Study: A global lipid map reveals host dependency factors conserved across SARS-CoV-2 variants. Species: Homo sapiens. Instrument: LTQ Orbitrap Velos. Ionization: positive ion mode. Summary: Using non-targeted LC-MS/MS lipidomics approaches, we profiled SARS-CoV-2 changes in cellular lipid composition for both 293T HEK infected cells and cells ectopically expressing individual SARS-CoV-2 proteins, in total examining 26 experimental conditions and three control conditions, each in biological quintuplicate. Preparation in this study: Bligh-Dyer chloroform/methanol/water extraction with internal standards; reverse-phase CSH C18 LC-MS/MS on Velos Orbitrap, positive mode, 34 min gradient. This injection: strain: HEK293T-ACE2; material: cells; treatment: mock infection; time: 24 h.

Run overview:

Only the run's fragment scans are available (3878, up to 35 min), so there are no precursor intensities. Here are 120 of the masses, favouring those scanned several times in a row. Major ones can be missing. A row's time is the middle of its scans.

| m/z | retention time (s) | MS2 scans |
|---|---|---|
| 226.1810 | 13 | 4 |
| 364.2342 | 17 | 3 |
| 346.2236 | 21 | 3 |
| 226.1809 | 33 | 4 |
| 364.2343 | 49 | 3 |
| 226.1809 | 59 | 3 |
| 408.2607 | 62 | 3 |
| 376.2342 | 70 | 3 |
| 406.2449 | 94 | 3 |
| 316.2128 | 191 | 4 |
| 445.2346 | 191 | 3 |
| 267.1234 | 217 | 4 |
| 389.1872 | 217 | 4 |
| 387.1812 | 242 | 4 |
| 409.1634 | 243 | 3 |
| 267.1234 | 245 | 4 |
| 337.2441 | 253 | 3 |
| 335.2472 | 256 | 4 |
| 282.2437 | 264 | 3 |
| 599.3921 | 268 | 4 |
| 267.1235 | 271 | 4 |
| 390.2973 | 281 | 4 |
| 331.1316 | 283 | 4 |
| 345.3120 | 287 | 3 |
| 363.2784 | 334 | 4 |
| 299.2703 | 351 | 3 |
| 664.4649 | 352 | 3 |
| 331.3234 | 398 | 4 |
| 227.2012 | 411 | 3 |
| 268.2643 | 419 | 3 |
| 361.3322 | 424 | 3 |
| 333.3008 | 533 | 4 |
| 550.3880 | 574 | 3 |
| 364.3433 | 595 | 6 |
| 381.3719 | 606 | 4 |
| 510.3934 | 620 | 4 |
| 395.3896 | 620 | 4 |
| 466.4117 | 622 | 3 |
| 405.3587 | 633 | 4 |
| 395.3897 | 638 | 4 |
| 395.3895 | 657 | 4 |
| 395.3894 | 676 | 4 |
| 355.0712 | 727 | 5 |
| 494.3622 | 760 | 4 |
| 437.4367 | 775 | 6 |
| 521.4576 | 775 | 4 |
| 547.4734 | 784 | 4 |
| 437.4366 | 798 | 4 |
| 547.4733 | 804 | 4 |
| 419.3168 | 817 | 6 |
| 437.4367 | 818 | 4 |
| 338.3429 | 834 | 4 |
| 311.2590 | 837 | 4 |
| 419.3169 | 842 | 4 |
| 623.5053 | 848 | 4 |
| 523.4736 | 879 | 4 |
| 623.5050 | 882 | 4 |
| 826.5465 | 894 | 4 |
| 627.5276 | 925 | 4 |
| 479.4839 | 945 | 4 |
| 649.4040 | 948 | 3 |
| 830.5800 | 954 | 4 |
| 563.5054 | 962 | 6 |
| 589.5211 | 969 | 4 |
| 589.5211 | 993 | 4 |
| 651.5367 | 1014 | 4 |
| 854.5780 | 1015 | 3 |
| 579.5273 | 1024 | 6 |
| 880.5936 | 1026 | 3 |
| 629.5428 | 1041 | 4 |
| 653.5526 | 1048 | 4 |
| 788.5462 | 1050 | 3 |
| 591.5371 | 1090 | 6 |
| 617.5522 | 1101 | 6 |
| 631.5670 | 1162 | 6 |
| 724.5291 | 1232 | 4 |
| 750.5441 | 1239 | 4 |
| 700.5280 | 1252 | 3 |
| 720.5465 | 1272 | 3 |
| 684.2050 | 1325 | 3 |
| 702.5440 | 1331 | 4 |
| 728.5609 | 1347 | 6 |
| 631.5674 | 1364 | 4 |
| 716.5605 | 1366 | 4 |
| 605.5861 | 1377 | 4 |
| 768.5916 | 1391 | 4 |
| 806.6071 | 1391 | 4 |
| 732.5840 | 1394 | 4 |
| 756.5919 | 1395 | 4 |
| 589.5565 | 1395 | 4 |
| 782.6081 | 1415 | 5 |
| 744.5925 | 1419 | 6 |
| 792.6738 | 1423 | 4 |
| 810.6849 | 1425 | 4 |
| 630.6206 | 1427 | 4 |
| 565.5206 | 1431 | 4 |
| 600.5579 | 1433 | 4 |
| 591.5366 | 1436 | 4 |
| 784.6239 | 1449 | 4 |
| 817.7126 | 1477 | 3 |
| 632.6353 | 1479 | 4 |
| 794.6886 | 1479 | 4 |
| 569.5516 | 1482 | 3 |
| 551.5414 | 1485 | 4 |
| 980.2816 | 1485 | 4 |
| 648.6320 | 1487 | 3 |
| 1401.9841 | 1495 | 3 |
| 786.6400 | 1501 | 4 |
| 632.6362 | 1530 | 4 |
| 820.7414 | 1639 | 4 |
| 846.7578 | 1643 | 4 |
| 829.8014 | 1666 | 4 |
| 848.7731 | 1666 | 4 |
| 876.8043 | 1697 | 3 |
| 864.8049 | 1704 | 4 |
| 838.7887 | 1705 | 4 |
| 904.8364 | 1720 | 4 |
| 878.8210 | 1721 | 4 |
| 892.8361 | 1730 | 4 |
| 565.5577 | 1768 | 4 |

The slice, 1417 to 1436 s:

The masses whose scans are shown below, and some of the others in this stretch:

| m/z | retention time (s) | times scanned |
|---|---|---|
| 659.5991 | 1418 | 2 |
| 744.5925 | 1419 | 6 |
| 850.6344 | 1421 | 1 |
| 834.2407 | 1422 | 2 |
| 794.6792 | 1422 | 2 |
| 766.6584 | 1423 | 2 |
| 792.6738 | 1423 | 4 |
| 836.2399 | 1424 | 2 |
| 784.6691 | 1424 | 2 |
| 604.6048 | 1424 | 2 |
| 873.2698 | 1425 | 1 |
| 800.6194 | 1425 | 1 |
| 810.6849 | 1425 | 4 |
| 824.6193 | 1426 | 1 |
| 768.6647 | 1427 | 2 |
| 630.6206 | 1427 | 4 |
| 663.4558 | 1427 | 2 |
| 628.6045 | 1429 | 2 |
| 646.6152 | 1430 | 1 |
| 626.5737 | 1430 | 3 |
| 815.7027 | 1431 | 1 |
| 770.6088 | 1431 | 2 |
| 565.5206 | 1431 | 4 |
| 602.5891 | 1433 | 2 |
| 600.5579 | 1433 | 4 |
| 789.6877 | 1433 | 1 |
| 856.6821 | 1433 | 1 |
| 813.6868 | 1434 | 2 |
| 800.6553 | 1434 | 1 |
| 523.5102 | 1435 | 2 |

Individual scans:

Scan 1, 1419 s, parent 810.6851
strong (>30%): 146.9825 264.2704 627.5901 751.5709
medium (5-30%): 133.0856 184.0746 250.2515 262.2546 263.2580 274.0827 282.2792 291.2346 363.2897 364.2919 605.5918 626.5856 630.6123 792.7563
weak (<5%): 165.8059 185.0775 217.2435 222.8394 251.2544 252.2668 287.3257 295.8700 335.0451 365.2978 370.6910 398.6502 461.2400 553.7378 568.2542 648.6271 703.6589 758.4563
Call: Lipid: HexCer 42:2;O2 (C48H91NO8, [M+H]+).
Assigned peaks: 605.5918: C40H77O3+ | 363.2897: C23H39O3+ | 282.2792: C18H36NO+ | 264.2704: C18H34N+ | 262.2546: C18H32N+

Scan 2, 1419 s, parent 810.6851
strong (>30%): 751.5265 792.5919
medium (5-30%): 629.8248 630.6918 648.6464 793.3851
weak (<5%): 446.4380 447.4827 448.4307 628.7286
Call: Ion formula probably C48H92NO8+. Some main peaks are unassigned, so the spectrum may be mixed.

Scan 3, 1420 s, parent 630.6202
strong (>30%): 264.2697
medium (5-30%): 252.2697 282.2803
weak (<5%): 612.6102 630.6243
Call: Likely formula C42H81NO3 ([M+H-H2O]+, ion C42H80NO2+). Estimated probability 1.00. Likely class: Sphingolipids.
Assigned peaks: 630.6243: C42H80NO2+ precursor | 282.2803: C18H36NO+ | 264.2697: C18H34N+ | 252.2697: C17H34N+

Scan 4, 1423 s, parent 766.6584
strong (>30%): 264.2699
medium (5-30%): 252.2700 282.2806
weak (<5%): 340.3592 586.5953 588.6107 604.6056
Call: Composition C46H88NO7+; not identified further. Estimated probability 1.00. Likely class: Sphingolipids.
Assigned peaks: 588.6107: C40H78NO+ | 282.2806: C18H36NO+ | 264.2699: C18H34N+ | 252.2700: C17H34N+

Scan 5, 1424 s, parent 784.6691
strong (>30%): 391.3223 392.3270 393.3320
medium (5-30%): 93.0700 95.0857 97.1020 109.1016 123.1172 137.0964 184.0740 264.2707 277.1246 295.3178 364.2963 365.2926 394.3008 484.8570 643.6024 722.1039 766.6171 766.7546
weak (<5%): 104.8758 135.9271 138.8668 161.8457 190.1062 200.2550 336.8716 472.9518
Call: Composition C46H90NO8+; not identified further.

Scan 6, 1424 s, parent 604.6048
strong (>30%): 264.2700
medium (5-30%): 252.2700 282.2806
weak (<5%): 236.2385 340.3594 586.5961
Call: Level 3: Cer 18:1;O2/22:0 | C40H79NO3 | [M+H-H2O]+. Double-bond positions are not determined.
Assigned peaks: 282.2806: C18H36NO+ | 264.2700: C18H34N+ | 252.2700: C17H34N+

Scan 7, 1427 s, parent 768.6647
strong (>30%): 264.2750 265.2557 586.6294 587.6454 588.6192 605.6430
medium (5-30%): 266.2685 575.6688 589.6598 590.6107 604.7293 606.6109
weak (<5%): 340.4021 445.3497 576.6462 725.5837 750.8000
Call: Composition C46H88NO7+; not identified further. What was isolated is the M+2 isotope of that ion.

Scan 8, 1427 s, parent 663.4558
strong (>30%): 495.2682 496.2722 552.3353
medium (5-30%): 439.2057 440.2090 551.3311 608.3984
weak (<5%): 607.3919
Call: Likely Tris(2,4-di-tert-butylphenyl)phosphate, CC(C)(C)c1ccc(OP(=O)(Oc2ccc(C(C)(C)C)cc2C(C)(C)C)Oc2ccc(C(C)(C)C)cc2C(C)(C)C)c(C(C)(C)C)c1 (C42H63O4P, [M+H]+).

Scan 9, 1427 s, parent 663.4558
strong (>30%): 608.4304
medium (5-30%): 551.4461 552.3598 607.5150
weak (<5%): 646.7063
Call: Composition C42H64O4P+; not identified further. This scan alone may not settle the call.

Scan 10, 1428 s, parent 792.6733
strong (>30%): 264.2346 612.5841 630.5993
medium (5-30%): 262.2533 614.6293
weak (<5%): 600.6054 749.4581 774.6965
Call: A weak lead: HexCer 42:2;O2, C48H91NO8, [M+H-H2O]+. This scan alone may not settle the call. Estimated probability 0.67.
Assigned peaks: 630.5993: C45H76N+ | 612.5841: C42H76O2+• | 262.2533: C18H32N+

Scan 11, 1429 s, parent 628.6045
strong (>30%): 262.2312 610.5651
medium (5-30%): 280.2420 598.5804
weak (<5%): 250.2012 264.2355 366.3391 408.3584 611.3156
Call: Composition C42H78NO2+; not identified further. This scan alone may not settle the call.

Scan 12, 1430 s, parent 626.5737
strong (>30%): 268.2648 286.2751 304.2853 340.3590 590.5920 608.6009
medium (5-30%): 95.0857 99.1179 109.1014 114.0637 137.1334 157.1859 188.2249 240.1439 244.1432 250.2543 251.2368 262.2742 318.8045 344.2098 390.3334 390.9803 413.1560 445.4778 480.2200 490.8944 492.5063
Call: Probably Cer 38:1;O4, C38H75NO5, as [M+H]+. Estimated probability 0.89.
Assigned peaks: 445.4778: C32H61+ | 340.3590: C22H46NO+ | 304.2853: C17H38NO3+ | 286.2751: C17H36NO2+ | 268.2648: C17H34NO+ | 250.2543: C17H32N+ | 137.1334: C10H17+ | 109.1014: C8H13+ | 99.1179: C7H15+ | 95.0857: C7H11+

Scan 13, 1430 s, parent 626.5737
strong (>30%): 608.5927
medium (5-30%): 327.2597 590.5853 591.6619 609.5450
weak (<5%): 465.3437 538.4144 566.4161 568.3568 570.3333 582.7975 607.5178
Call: Ion formula probably C38H76NO5+. Some main peaks are unassigned, so the spectrum may be mixed.

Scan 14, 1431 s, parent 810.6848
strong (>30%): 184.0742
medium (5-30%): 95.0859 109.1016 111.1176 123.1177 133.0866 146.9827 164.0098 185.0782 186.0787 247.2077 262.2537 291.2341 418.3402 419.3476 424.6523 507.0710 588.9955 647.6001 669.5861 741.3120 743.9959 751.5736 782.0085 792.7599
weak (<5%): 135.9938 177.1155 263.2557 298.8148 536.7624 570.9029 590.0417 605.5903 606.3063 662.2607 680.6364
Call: Fragments with one fitting formula: 133.0866 C6H13O3+, 123.1177 C9H15+, 111.1176 C8H15+, 109.1016 C8H13+, 95.0859 C7H11+. Possible markers: 133.0866 (polyethylene glycol unit).

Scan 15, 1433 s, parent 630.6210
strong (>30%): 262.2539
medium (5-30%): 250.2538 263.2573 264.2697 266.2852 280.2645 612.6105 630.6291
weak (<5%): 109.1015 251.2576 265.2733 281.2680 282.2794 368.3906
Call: A weak lead: Cer 42:2;O2, C42H81NO3, [M+H-H2O]+. Estimated probability 0.64.
Assigned peaks: 612.6105: C42H78NO+ loss of H2O | 282.2794: C18H36NO+ | 280.2645: C18H34NO+ | 266.2852: C18H36N+ | 264.2697: C18H34N+ | 262.2539: C18H32N+ | 250.2538: C17H32N+

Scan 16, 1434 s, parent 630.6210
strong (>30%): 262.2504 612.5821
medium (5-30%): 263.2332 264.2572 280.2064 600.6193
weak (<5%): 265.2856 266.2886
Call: Composition C42H80NO2+; not identified further. This scan alone may not settle the call.

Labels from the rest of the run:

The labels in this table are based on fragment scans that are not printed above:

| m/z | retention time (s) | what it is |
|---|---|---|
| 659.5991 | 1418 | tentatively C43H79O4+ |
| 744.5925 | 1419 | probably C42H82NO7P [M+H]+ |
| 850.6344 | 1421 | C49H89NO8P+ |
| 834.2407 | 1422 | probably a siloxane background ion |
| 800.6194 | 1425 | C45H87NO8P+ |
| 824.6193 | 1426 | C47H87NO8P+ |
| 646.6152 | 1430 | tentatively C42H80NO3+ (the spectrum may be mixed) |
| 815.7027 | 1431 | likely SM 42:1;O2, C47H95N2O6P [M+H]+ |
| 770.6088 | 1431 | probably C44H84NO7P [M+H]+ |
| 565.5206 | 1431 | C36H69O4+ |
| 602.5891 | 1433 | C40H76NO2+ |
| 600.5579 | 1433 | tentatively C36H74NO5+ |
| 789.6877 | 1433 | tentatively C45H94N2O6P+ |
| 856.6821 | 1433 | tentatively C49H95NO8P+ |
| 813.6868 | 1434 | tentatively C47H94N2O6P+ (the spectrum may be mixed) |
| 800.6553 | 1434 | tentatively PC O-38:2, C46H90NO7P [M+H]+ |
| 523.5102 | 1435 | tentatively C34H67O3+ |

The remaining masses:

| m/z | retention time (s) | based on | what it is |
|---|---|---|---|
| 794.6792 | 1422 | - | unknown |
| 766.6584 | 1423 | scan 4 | C46H88NO7+ |
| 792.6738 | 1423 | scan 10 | tentatively HexCer 42:2;O2, C48H91NO8 [M+H-H2O]+ |
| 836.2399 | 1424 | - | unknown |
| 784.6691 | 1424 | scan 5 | probably C46H90NO8+ |
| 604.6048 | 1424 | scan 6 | Cer 18:1;O2/22:0, C40H79NO3 [M+H-H2O]+ |
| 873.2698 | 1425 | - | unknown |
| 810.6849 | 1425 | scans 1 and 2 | HexCer 42:2;O2, C48H91NO8 [M+H]+ |
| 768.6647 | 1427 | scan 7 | perhaps an isotope peak of C46H88NO7+ |
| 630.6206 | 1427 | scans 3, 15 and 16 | tentatively Cer 42:2;O2, C42H81NO3 [M+H-H2O]+ |
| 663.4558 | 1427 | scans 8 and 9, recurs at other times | likely Tris(2,4-di-tert-butylphenyl)phosphate, C42H63O4P [M+H]+, usually a lab contaminant (perhaps background, or a peak's tail) |
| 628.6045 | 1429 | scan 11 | probably C42H78NO2+ |
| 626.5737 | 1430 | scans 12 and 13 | likely Cer 38:1;O4, C38H75NO5 [M+H]+ |